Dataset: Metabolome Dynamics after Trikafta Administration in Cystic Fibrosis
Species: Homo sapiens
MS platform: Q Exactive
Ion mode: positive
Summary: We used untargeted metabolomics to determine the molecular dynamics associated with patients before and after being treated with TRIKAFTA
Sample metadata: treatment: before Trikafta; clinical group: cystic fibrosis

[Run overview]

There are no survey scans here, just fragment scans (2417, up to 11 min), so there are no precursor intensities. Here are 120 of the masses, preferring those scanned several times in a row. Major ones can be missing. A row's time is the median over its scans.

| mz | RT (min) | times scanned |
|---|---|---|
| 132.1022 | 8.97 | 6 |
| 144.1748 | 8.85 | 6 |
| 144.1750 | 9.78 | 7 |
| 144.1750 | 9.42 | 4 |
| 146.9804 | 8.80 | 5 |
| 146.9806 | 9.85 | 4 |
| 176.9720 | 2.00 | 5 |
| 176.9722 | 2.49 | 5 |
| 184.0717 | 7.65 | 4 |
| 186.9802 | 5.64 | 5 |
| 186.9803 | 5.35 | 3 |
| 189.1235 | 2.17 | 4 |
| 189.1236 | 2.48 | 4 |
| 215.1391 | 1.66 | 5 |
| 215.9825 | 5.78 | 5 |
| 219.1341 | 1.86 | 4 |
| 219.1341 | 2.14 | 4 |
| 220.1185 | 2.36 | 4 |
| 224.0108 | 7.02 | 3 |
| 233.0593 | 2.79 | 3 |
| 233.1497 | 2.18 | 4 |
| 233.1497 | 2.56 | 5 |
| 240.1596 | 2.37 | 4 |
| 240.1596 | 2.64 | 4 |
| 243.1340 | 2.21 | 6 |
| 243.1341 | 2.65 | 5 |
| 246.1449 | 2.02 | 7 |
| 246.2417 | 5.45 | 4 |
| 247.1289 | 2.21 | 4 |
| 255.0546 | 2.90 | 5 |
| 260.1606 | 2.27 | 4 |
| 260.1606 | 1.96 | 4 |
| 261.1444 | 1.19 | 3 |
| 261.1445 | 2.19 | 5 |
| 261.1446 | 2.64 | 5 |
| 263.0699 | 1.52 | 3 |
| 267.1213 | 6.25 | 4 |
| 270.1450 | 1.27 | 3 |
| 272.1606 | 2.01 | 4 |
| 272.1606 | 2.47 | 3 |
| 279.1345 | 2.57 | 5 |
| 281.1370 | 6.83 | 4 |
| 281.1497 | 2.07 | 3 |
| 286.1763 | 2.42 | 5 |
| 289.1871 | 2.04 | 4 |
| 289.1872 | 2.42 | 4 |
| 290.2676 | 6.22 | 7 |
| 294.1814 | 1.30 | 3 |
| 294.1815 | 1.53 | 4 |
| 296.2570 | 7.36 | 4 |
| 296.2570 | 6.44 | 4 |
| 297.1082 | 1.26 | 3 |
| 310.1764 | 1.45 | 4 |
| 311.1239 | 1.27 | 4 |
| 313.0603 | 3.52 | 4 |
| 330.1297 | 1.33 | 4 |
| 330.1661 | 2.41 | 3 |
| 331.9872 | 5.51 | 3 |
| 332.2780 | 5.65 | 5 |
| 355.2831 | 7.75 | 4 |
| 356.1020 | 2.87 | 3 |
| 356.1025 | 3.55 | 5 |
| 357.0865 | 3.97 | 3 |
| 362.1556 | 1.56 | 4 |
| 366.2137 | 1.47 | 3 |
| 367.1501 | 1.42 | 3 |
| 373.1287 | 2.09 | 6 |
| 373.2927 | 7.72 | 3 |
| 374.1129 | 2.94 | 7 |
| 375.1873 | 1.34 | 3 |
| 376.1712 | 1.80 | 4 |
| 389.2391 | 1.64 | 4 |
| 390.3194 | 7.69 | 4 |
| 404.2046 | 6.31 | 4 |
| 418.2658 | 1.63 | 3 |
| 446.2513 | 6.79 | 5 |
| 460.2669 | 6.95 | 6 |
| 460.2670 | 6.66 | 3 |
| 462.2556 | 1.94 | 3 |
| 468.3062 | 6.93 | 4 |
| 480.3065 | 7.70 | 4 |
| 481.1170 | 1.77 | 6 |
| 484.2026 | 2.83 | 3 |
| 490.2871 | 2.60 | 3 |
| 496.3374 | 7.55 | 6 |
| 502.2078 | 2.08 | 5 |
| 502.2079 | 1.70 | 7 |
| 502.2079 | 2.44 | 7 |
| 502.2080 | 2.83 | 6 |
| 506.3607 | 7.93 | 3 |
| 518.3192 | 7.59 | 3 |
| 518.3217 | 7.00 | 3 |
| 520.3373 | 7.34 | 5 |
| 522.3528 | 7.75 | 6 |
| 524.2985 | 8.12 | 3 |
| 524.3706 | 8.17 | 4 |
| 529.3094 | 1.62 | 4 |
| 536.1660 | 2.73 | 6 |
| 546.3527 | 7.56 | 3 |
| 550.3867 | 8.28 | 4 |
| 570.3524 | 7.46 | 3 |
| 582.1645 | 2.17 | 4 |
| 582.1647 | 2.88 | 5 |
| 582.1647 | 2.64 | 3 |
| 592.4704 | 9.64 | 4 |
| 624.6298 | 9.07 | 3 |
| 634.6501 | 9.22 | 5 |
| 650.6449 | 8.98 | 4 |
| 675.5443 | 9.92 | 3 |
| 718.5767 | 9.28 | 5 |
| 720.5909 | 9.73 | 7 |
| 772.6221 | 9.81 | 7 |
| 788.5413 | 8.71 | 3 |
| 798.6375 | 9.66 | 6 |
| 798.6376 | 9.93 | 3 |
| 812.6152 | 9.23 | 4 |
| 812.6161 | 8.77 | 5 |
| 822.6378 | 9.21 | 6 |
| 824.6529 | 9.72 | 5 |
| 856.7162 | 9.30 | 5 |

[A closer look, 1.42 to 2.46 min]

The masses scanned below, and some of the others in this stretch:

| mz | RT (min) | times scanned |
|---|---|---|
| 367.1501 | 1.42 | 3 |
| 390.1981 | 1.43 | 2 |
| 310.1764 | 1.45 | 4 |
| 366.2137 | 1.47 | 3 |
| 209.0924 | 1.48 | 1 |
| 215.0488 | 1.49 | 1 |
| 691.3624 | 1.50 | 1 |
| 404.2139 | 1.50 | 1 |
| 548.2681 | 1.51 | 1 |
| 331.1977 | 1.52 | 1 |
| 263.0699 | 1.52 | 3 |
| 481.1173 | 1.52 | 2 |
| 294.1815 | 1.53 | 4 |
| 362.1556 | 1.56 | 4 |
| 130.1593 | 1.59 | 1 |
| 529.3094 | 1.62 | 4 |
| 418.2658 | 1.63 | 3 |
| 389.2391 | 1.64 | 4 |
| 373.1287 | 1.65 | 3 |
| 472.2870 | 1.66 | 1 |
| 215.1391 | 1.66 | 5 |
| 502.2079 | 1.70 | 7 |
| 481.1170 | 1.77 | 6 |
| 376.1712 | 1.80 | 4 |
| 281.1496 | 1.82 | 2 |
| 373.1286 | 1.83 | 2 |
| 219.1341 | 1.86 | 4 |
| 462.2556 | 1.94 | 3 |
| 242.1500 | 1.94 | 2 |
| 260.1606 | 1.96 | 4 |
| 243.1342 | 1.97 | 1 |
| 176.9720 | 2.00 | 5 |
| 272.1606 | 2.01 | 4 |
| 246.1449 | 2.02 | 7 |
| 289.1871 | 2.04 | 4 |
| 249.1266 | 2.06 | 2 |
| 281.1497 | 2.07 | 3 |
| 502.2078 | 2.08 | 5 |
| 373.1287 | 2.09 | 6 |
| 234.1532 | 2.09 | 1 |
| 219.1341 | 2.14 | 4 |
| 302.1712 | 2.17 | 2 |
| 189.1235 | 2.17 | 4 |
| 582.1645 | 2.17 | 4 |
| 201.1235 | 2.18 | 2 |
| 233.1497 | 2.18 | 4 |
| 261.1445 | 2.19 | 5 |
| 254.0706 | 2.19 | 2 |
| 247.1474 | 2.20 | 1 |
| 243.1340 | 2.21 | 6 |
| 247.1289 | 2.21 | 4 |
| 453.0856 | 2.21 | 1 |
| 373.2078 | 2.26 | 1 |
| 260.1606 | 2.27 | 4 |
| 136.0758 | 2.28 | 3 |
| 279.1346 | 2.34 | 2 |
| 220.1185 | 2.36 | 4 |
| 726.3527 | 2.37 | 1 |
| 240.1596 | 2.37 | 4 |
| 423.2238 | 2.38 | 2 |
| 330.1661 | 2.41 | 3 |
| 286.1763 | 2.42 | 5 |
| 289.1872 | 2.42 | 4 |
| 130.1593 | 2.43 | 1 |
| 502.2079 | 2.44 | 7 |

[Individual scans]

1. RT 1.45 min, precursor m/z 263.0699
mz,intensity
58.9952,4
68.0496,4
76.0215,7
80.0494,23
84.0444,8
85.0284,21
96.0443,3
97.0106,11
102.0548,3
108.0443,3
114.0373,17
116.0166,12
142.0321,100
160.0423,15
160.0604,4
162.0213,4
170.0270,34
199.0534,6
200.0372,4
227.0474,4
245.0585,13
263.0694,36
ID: Ion formula C9H15N2O5S+; adduct and structure open. Confidence 0.99. Likely class: Carboxylic acids and derivatives.
Peak assignments: 58.9952 C2H3S+ | 76.0215 C2H6NS+ | 80.0494 C5H6N+ | 84.0444 C4H6NO+ | 85.0284 C4H5O2+ | 97.0106 C5H5S+ | 114.0373 C5H8NS+ | 116.0166 C4H6NOS+ | 142.0321 C6H8NOS+ | 160.0423 C6H10NO2S+ | 170.0270 C7H8NO2S+ (C2H7NO3 lost) | 199.0534 C8H11N2O2S+ (CH2O2 + H2O lost) | 245.0585 C9H13N2O4S+ (H2O lost) | 263.0694 C9H15N2O5S+ precursor
Ranked candidates for C9H16N2O6S [M+H-H2O]+: O=C(O)CCC(O)NC(CS)C(=O)NCC(=O)O (in silico): 0.16 | none of these: 0.84

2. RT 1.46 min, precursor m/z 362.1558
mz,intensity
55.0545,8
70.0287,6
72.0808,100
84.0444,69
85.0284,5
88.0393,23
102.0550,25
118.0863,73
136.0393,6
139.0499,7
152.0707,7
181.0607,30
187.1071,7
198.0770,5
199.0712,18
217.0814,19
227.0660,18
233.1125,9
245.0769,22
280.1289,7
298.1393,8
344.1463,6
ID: Likely formula C14H23N3O8 ([M+H]+, ion C14H24N3O8+). Confidence 1.00.
Peak assignments: 55.0545 C4H7+ | 70.0287 C3H4NO+ | 72.0808 C4H10N+ | 84.0444 C4H6NO+ | 85.0284 C4H5O2+ | 88.0393 C3H6NO2+ | 102.0550 C4H8NO2+ | 118.0863 C5H12NO2+ | 136.0393 C7H6NO2+ | 139.0499 C6H7N2O2+ | 152.0707 C8H10NO2+ | 181.0607 C8H9N2O3+ | 187.1071 C8H15N2O3+ | 198.0770 C9H12NO4+ | 199.0712 C8H11N2O4+ | 217.0814 C8H13N2O5+ | 227.0660 C9H11N2O5+ | 233.1125 C9H17N2O5+ | 245.0769 C9H13N2O6+ | 280.1289 C13H18N3O4+ | 298.1393 C13H20N3O5+ (CH2O2 + H2O lost) | 344.1463 C14H22N3O7+ (H2O lost)
Ranked candidates for C14H23N3O8 [M+H]+: Glu-Asp-Val, CC(C)C(NC(=O)C(CC(=O)O)NC(=O)C(N)CCC(=O)O)C(=O)O: 0.48 | none of these: 0.52

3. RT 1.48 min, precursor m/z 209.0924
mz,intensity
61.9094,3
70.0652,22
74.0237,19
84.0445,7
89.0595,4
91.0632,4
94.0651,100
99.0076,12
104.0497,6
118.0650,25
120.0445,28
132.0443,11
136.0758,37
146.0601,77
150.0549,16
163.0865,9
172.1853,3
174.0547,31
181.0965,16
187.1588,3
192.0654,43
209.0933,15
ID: Neutral formula C10H12N2O3 ([M+H]+); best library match Kynurenine, SMILES Nc1ccccc1C(=O)CC(N)C(=O)O.
Peak assignments: 74.0237 C2H4NO2+ | 94.0651 C6H8N+ | 99.0076 C4H3O3+ | 104.0497 C7H6N+ | 118.0650 C8H8N+ (C2H5NO3 lost) | 120.0445 C7H6NO+ (C3H7NO2 lost) | 132.0443 C8H6NO+ (C2H7NO2 lost) | 136.0758 C8H10NO+ (C2H3NO2 lost) | 146.0601 C9H8NO+ (CH5NO2 lost) | 150.0549 C8H8NO2+ (C2H5NO lost) | 163.0865 C9H11N2O+ (CH2O2 lost) | 174.0547 C10H8NO2+ (H2O + NH3 lost) | 192.0654 C10H10NO3+ (NH3 lost) | 209.0933 C10H13N2O3+ precursor

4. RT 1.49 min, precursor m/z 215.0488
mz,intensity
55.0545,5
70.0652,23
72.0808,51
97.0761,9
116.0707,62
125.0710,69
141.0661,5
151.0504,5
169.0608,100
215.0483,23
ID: Ion formula probably C8H11N2O3S+. This scan alone may not settle the call. Confidence 0.79.
Peak assignments: 55.0545 C4H7+ | 70.0652 C4H8N+ | 97.0761 C5H9N2+ | 116.0707 C5H10NO2+ (C3HNOS lost) | 125.0710 C6H9N2O+ (C2H2O2S lost) | 141.0661 C6H9N2O2+ (C2H2OS lost) | 151.0504 C7H7N2O2+ (CH4OS lost) | 169.0608 C7H9N2O3+ (CH2S lost) | 215.0483 C8H11N2O3S+ precursor

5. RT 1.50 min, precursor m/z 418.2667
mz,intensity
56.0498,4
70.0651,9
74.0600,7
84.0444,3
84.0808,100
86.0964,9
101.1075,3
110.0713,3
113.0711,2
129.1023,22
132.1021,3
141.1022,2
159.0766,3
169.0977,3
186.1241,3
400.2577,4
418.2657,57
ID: Likely formula C18H35N5O6 ([M+H]+, ion C18H36N5O6+). Confidence 0.97.
Peak assignments: 56.0498 C3H6N+ | 70.0651 C4H8N+ | 74.0600 C3H8NO+ | 84.0808 C5H10N+ | 86.0964 C5H12N+ | 129.1023 C6H13N2O+ | 400.2577 C18H34N5O5+ (H2O lost) | 418.2657 C18H36N5O6+ precursor
Ranked candidates for C18H35N5O6 [M+H]+: CC(C)CC(NC(=O)C(NC(=O)CNC(=O)C(N)CCCCN)C(C)O)C(=O)O (in silico): 0.07 | CCC(C)C(NC(=O)C(NC(=O)CNC(=O)C(N)CCCCN)C(C)O)C(=O)O (in silico): 0.03 | none of these: 0.90

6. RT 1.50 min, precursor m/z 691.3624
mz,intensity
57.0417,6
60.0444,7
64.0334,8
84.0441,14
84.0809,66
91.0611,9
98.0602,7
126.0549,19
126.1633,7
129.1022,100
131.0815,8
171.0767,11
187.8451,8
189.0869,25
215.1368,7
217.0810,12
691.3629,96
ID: Ion formula C28H51N8O12+; adduct and structure open. Confidence 0.92. Likely class: Carboxylic acids and derivatives.
Peak assignments: 60.0444 C2H6NO+ | 84.0441 C4H6NO+ | 84.0809 C5H10N+ | 98.0602 C5H8NO+ | 126.0549 C6H8NO2+ | 129.1022 C6H13N2O+ | 131.0815 C5H11N2O2+ | 171.0767 C7H11N2O3+ | 691.3629 C28H51N8O12+ precursor

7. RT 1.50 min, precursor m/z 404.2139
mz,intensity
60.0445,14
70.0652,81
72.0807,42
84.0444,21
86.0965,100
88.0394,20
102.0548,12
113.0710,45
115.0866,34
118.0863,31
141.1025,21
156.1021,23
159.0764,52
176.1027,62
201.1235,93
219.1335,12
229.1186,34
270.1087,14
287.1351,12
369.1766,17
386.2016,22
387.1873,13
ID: Likely formula C16H29N5O7 ([M+H]+, ion C16H30N5O7+). Confidence 0.97. Likely class: Polypeptides.
Peak assignments: 60.0445 C2H6NO+ | 70.0652 C4H8N+ | 72.0807 C4H10N+ | 84.0444 C4H6NO+ | 86.0965 C5H12N+ | 88.0394 C3H6NO2+ | 102.0548 C4H8NO2+ | 113.0710 C5H9N2O+ | 115.0866 C5H11N2O+ | 118.0863 C5H12NO2+ | 141.1025 C7H13N2O+ | 156.1021 C8H14NO2+ | 159.0764 C6H11N2O3+ | 176.1027 C6H14N3O3+ | 201.1235 C9H17N2O3+ | 219.1335 C9H19N2O4+ | 229.1186 C10H17N2O4+ | 270.1087 C11H16N3O5+ | 287.1351 C11H19N4O5+ | 369.1766 C16H25N4O6+ (H2O + NH3 lost) | 386.2016 C16H28N5O6+ (H2O lost) | 387.1873 C16H27N4O7+ (NH3 lost)
Ranked candidates for C16H29N5O7 [M+H]+: CCC(C)C(NC(=O)C(N)CC(=O)O)C(=O)NC(CCCNC(N)=O)C(=O)O (in silico): 0.11 | CC(C)CC(NC(=O)C(N)CC(=O)O)C(=O)NC(CCCNC(N)=O)C(=O)O (in silico): 0.03 | none of these: 0.86

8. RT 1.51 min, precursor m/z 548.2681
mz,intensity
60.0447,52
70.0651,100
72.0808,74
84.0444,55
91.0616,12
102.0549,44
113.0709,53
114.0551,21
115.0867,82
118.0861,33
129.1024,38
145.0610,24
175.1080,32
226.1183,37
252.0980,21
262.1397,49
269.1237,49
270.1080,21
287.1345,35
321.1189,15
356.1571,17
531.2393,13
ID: Likely formula C21H37N7O10 ([M+H]+, ion C21H38N7O10+). Confidence 0.99. Likely class: Polypeptides.
Peak assignments: 60.0447 C2H6NO+ | 70.0651 C4H8N+ | 72.0808 C4H10N+ | 84.0444 C4H6NO+ | 102.0549 C4H8NO2+ | 113.0709 C5H9N2O+ | 114.0551 C5H8NO2+ | 115.0867 C5H11N2O+ | 118.0861 C5H12NO2+ | 129.1024 C6H13N2O+ | 145.0610 C5H9N2O3+ | 175.1080 C7H15N2O3+ | 226.1183 C10H16N3O3+ | 321.1189 C13H21O9+ | 531.2393 C21H35N6O10+ (NH3 lost)
Ranked candidates for C21H37N7O10 [M+H]+: CC(C)C(NC(=O)CNC(=O)C(CO)NC(=O)C(CCCNC(N)=O)NC(=O)C(N)CCC(=O)O)C(=O)O (in silico): 0.12 | none of these: 0.88

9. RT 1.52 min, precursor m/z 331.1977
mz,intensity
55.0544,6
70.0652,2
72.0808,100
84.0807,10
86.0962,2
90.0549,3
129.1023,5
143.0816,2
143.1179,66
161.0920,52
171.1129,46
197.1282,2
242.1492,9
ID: Likely formula C14H26N4O5 ([M+H]+, ion C14H27N4O5+). Confidence 1.00. Likely class: Polypeptides.
Peak assignments: 55.0544 C4H7+ | 72.0808 C4H10N+ | 84.0807 C5H10N+ | 129.1023 C6H13N2O+ | 143.1179 C7H15N2O+ | 161.0920 C6H13N2O3+ | 171.1129 C8H15N2O2+ | 242.1492 C11H20N3O3+ (C3H7NO2 lost)
Ranked candidates for C14H26N4O5 [M+H]+: CC(N)C(=O)NC(C(=O)NC(C)C(=O)NC(C)C(=O)O)C(C)C (in silico): 0.20 | CC(NC(=O)C(C)NC(=O)C(C)NC(=O)C(N)C(C)C)C(=O)O (in silico): 0.03 | none of these: 0.77

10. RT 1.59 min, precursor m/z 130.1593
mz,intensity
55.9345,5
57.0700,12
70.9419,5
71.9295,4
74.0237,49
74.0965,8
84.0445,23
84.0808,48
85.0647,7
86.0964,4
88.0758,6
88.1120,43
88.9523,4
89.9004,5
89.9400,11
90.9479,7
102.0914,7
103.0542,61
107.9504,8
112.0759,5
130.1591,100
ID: Ion formula probably C8H20N+.

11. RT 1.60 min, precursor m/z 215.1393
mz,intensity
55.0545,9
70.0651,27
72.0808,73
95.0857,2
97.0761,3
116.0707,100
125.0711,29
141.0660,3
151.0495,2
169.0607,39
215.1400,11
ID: [M+H]+, C10H18N2O3, CC(C)C(N)C(=O)N1CCCC1C(=O)O, Valylproline [level 2].
Peak assignments: 55.0545 C4H7+ | 70.0651 C4H8N+ pyrrolinium (proline/pyrrolidine immonium) | 72.0808 C4H10N+ valine immonium | 116.0707 C5H10NO2+ (C5H9NO lost) | 125.0711 C6H9N2O+ (C4H10O2 lost) | 215.1400 C10H19N2O3+ precursor

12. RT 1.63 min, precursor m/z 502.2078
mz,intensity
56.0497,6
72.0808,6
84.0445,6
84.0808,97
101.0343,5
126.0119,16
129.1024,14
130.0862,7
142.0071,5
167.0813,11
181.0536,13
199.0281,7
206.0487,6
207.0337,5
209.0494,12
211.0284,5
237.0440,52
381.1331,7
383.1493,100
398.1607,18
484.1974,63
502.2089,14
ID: Likely formula C19H31N7O7S ([M+H]+, ion C19H32N7O7S+). Confidence 0.70.
Peak assignments: 56.0497 C3H6N+ | 72.0808 C4H10N+ | 84.0445 C4H6NO+ | 84.0808 C5H10N+ | 101.0343 C3H5N2O2+ | 126.0119 C4H4N3S+ | 129.1024 C6H13N2O+ | 130.0862 C6H12NO2+ | 142.0071 C4H4N3OS+ | 167.0813 C8H11N2O2+ | 381.1331 C15H21N6O4S+ | 398.1607 C15H24N7O4S+ | 484.1974 C19H30N7O6S+ (H2O lost) | 502.2089 C19H32N7O7S+ precursor
Ranked candidates for C19H31N7O7S [M+H]+: CC(N)C(NC(=O)C(=NOC(C)(C)C(=O)O)c1csc(N)n1)C(=O)NCCCCC(N)C(=O)O (in silico): 0.12 | CC(N)C(NC(=O)C(=NOC(C)(C)C(=O)O)c1csc(N)n1)C(=O)NC(CCCCN)C(=O)O (in silico): 0.04 | none of these: 0.84

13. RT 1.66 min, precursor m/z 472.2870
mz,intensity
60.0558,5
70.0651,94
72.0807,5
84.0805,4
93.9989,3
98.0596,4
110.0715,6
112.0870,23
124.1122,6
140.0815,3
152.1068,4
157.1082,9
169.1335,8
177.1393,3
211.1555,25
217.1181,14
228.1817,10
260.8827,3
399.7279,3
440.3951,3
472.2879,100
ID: Likely formula C20H37N7O6 ([M+H]+, ion C20H38N7O6+). Confidence 0.88.
Peak assignments: 70.0651 C4H8N+ | 72.0807 C4H10N+ | 84.0805 C5H10N+ | 98.0596 C5H8NO+ | 110.0715 C5H8N3+ | 112.0870 C5H10N3+ | 124.1122 C8H14N+ | 152.1068 C9H14NO+ | 157.1082 C6H13N4O+ | 169.1335 C9H17N2O+ | 211.1555 C10H19N4O+ | 228.1817 C10H22N5O+ | 472.2879 C20H38N7O6+ precursor
Ranked candidates for C20H37N7O6 [M+H]+: CC(C)C(NC(=O)C(N)CCCNC(=N)N)C(=O)N1CCCC1C(=O)NC(C(=O)O)C(C)O (in silico): 0.14 | none of these: 0.86

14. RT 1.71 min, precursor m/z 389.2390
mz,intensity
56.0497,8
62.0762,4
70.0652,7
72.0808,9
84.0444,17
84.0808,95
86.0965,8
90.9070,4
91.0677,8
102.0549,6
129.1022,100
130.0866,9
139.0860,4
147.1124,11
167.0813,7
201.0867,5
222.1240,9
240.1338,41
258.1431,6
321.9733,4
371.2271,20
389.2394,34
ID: Likely formula C17H32N4O6 ([M+H]+, ion C17H33N4O6+). Confidence 0.97. Likely class: Polypeptides.
Peak assignments: 56.0497 C3H6N+ | 70.0652 C4H8N+ | 72.0808 C4H10N+ | 84.0444 C4H6NO+ | 84.0808 C5H10N+ | 86.0965 C5H12N+ | 102.0549 C4H8NO2+ | 129.1022 C6H13N2O+ | 130.0866 C6H12NO2+ | 139.0860 C7H11N2O+ | 147.1124 C6H15N2O2+ | 167.0813 C8H11N2O2+ | 201.0867 C8H13N2O4+ | 240.1338 C11H18N3O3+ | 258.1431 C11H20N3O4+ | 371.2271 C17H31N4O5+ (H2O lost) | 389.2394 C17H33N4O6+ precursor
Ranked candidates for C17H32N4O6 [M+H]+: Glu-Lys-Leu, CC(C)CC(NC(=O)C(CCCCN)NC(=O)C(N)CCC(=O)O)C(=O)O: 0.15 | Glu-Lys-Ile, CCC(C)C(NC(=O)C(CCCCN)NC(=O)C(N)CCC(=O)O)C(=O)O: 0.05 | none of these: 0.80

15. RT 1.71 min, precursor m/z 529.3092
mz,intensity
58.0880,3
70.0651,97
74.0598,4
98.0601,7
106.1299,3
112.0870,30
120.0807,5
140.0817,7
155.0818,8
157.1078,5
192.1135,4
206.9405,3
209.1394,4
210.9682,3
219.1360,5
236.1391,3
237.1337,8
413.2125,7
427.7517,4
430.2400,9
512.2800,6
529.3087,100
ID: Likely formula C22H40N8O7 ([M+H]+, ion C22H41N8O7+). Confidence 0.97. Likely class: Polypeptides.
Peak assignments: 70.0651 C4H8N+ | 74.0598 C3H8NO+ | 98.0601 C5H8NO+ | 112.0870 C5H10N3+ | 120.0807 C8H10N+ | 140.0817 C6H10N3O+ | 155.0818 C7H11N2O2+ | 157.1078 C6H13N4O+ | 413.2125 C17H29N6O6+ | 430.2400 C17H32N7O6+ (C5H9NO lost) | 512.2800 C22H38N7O7+ (NH3 lost) | 529.3087 C22H41N8O7+ precursor
Ranked candidates for C22H40N8O7 [M+H]+: CC(C)C(NC(=O)C(NC(=O)CNC(=O)C1CCCN1C(=O)C(N)CCCNC(=N)N)C(C)O)C(=O)O (in silico): 0.11 | none of these: 0.89

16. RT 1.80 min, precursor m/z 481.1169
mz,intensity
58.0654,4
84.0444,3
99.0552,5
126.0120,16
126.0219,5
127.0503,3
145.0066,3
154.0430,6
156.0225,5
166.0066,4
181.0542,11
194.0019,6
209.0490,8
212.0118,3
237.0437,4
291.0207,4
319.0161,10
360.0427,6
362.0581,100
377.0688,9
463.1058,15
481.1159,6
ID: Mass differences fit H2O to 463.1058. Tentative formulas, best first: C23H21N4O6S+ 0.13. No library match.

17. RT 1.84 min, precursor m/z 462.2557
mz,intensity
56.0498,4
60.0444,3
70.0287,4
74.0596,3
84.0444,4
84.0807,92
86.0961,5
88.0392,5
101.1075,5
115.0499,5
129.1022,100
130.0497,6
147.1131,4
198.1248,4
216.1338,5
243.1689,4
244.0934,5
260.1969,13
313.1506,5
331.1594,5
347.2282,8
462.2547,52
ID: Likely formula C19H35N5O8 ([M+H]+, ion C19H36N5O8+). Confidence 0.99. Likely class: Polypeptides.
Peak assignments: 84.0444 C4H6NO+ | 84.0807 C5H10N+ | 86.0961 C5H12N+ | 88.0392 C3H6NO2+ | 101.1075 C5H13N2+ | 115.0499 C4H7N2O2+ | 129.1022 C6H13N2O+ | 130.0497 C5H8NO3+ | 216.1338 C9H18N3O3+ | 244.0934 C9H14N3O5+ | 260.1969 C12H26N3O3+ | 313.1506 C13H21N4O5+ | 331.1594 C13H23N4O6+ | 347.2282 C15H31N4O5+ | 462.2547 C19H36N5O8+ precursor
Ranked candidates for C19H35N5O8 [M+H]+: CC(C)CC(NC(=O)C(CCCCN)NC(=O)C(CO)NC(=O)C(N)CC(=O)O)C(=O)O (in silico): 0.14 | CCC(C)C(NC(=O)C(CCCCN)NC(=O)C(CO)NC(=O)C(N)CC(=O)O)C(=O)O (in silico): 0.07 | none of these: 0.79

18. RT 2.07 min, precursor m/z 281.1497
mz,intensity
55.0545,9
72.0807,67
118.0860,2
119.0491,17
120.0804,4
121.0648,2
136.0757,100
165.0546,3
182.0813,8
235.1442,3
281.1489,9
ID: Likely Val-Tyr, CC(C)C(N)C(=O)NC(Cc1ccc(O)cc1)C(=O)O or a close isomer (C14H20N2O4, [M+H]+). Confidence 0.86. Likely class: Carboxylic acids and derivatives.
Peak assignments: 55.0545 C4H7+ | 72.0807 C4H10N+ | 119.0491 C8H7O+ | 136.0757 C8H10NO+ | 182.0813 C9H12NO3+ (C5H9NO lost) | 281.1489 C14H21N2O4+ precursor

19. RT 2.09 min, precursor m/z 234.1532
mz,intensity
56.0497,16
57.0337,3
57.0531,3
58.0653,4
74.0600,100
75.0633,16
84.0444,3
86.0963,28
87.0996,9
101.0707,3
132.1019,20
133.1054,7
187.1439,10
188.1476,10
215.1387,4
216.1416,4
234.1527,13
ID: [M+H]+ of C10H20N2O4; a weak lead is Ile-Thr, CCC(C)C(N)C(=O)NC(C(=O)O)C(C)O or something close to it. Confidence 0.50. Likely class: Carboxylic acids and derivatives. The selected precursor is its M+1 isotope peak.

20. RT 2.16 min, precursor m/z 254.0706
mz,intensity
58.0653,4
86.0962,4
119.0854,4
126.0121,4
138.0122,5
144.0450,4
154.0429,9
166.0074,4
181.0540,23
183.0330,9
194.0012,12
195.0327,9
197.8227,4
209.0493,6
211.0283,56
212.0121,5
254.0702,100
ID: Mass differences fit CH3NO to 209.0493. Low-mass fragments fit 119.0854 C9H11+, 86.0962 C5H12N+, 58.0653 C3H8N+. No formula scored well. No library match.

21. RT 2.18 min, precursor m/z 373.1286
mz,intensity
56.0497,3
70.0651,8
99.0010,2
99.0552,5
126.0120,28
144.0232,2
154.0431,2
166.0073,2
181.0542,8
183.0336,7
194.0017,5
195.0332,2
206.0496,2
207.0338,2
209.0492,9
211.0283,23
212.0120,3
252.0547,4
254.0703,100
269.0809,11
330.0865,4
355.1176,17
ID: Mass differences fit H2O to 355.1176. Low-mass fragments fit 99.0552 C4H7N2O+, 70.0651 C4H8N+. Tentative formulas, best first: C13H21N6O5S+ 0.23. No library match.

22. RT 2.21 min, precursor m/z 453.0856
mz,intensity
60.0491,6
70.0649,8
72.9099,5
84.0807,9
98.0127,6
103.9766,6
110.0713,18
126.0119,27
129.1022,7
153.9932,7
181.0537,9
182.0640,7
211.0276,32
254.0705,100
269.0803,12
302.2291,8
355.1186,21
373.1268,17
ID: Mass differences fit SO3 to 373.1268. Low-mass fragments fit 84.0807 C5H10N+, 70.0649 C4H8N+. No formula scored well. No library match.

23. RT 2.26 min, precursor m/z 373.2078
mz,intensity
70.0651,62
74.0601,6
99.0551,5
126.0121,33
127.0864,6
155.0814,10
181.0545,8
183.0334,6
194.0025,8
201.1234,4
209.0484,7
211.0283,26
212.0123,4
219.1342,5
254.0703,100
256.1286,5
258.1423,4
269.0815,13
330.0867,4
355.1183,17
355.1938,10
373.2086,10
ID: Ion formula C16H29N4O6+; adduct and structure open. This scan alone may not settle the call. Some main peaks are unassigned, so the spectrum may be mixed.

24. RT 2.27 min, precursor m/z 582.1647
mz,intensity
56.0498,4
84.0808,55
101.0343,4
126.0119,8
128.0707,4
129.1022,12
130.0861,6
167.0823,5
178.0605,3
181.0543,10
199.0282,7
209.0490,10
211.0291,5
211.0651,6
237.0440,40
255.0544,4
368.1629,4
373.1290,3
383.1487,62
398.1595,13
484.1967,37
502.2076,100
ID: Tentatively aztreonyl-lysine, CC(NS(=O)(=O)O)C(NC(=O)C(=NOC(C)(C)C(=O)O)c1csc(N)n1)C(=O)NCCCCC(N)C(=O)O (C19H31N7O10S2, [M+H]+). Confidence 0.55.
Peak assignments: 56.0498 C3H6N+ | 84.0808 C5H10N+ | 101.0343 C3H5N2O2+ | 126.0119 C4H4N3S+ | 128.0707 C6H10NO2+ | 129.1022 C6H13N2O+ | 130.0861 C6H12NO2+ | 167.0823 C8H11N2O2+ | 484.1967 C19H30N7O6S+ (H2O4S lost) | 502.2076 C19H32N7O7S+ (SO3 lost)
Ranked candidates for C19H31N7O10S2 [M+H]+: aztreonyl-lysine, CC(NS(=O)(=O)O)C(NC(=O)C(=NOC(C)(C)C(=O)O)c1csc(N)n1)C(=O)NCCCCC(N)C(=O)O: 0.55 | none of these: 0.45

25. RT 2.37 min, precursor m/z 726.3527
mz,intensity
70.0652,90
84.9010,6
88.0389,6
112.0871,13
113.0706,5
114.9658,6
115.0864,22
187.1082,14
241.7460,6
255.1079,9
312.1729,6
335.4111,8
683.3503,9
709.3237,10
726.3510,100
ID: Mass differences fit NH3 to 709.3237. Low-mass fragments fit 115.0864 C5H11N2O+, 88.0389 C3H6NO2+, 70.0652 C4H8N+. Possible markers: 70.0652 (proline immonium). Tentative formulas, best first: C41H52N5O3S2+ 0.28; C45H48N3O6+ 0.12. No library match.

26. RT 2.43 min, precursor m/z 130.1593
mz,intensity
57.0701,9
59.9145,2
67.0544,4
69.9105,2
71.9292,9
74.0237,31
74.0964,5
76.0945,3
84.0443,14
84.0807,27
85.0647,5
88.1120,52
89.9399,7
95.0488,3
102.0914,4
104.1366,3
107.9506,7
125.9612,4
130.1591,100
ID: Ion formula probably C8H20N+.

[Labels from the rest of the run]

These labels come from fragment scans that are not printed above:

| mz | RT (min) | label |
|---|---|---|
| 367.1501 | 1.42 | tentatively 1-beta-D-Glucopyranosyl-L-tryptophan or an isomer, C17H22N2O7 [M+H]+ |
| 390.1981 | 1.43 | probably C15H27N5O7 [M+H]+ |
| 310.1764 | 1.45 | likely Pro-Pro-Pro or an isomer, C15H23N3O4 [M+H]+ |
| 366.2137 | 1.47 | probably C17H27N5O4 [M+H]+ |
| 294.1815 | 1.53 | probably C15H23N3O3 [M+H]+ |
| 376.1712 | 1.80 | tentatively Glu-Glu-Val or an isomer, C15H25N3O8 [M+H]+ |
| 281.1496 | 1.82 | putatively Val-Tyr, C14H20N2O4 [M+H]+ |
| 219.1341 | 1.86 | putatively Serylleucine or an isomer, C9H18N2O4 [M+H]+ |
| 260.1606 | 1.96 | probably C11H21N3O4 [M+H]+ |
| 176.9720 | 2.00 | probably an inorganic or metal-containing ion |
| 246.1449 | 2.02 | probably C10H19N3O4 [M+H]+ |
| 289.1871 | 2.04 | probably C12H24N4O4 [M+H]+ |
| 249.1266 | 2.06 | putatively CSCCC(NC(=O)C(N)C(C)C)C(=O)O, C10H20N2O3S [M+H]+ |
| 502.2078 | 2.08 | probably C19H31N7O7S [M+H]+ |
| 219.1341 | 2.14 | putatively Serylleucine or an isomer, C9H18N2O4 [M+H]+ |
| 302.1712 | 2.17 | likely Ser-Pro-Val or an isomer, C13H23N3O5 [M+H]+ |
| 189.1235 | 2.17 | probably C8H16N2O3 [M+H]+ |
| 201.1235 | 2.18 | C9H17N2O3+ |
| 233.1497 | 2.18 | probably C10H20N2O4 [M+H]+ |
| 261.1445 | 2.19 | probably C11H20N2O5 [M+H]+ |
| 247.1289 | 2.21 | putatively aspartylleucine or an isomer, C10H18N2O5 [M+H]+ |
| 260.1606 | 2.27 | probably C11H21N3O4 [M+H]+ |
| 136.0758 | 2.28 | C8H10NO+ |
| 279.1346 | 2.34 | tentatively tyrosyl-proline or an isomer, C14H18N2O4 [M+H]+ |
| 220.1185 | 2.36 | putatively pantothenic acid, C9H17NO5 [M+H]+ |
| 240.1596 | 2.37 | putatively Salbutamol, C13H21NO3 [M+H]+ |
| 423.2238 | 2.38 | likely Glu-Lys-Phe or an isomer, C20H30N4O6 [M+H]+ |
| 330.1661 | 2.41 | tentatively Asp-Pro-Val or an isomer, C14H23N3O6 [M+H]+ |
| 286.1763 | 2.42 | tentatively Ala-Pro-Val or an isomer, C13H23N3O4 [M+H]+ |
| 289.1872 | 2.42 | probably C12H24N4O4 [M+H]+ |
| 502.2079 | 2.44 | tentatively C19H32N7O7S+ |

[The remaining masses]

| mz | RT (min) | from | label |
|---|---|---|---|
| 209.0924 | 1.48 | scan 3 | putatively Kynurenine, C10H12N2O3 [M+H]+ |
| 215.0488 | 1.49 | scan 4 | tentatively C8H11N2O3S+ |
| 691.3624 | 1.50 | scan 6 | C28H51N8O12+ |
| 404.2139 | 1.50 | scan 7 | probably C16H29N5O7 [M+H]+ |
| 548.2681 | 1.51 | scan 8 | probably C21H37N7O10 [M+H]+ |
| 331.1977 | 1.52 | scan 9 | probably C14H26N4O5 [M+H]+ |
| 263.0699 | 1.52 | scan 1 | C9H15N2O5S+ |
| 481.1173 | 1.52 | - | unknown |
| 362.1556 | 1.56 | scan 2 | probably C14H23N3O8 [M+H]+ |
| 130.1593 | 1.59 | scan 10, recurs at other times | tentatively C8H20N+ (perhaps background, or a peak's tail) |
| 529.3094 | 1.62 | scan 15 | probably C22H40N8O7 [M+H]+ |
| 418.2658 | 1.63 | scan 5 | probably C18H35N5O6 [M+H]+ |
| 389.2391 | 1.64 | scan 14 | probably C17H32N4O6 [M+H]+ |
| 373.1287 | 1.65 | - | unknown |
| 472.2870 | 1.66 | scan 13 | probably C20H37N7O6 [M+H]+ |
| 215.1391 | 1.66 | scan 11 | putatively Valylproline, C10H18N2O3 [M+H]+ |
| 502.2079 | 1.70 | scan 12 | probably C19H31N7O7S [M+H]+ |
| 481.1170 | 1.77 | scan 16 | unknown |
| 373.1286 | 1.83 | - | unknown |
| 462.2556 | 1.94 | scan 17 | probably C19H35N5O8 [M+H]+ |
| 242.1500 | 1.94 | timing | probably [M+H-H2O]+ of the molecule that gives 260.1606 (C11H21N3O4) |
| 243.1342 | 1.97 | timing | probably [M+H-NH3]+ of the molecule that gives 260.1606 (C11H21N3O4) |
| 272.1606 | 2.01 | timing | probably [M+H-NH3]+ of the molecule that gives 289.1871 (C12H24N4O4) |
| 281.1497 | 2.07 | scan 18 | likely Val-Tyr or an isomer, C14H20N2O4 [M+H]+ |
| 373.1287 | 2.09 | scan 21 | unknown |
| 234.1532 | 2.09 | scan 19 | perhaps an isotope peak of C10H21N2O4+ |
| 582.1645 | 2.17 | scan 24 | tentatively aztreonyl-lysine, C19H31N7O10S2 [M+H]+ |
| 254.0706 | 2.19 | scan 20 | unknown |
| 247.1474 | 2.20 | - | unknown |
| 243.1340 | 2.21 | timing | probably [M+H-NH3]+ of the molecule that gives 260.1606 (C11H21N3O4) |
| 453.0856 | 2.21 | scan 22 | unknown |
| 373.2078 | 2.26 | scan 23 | probably C16H29N4O6+ (the spectrum may be mixed) |
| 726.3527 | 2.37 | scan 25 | unknown |
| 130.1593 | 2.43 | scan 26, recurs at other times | tentatively C8H20N+ (perhaps background, or a peak's tail) |

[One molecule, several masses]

- At 1.96 min, 3 masses probably come from one molecule, C11H21N3O4: 260.1606 [M+H]+, 242.1500 [M+H-H2O]+ and 243.1342 [M+H-NH3]+.
- At 2.04 min, 2 masses probably come from one molecule, C12H24N4O4: 289.1871 [M+H]+ and 272.1606 [M+H-NH3]+.
- At 2.27 min, 2 masses probably come from one molecule, C11H21N3O4: 260.1606 [M+H]+ and 243.1340 [M+H-NH3]+.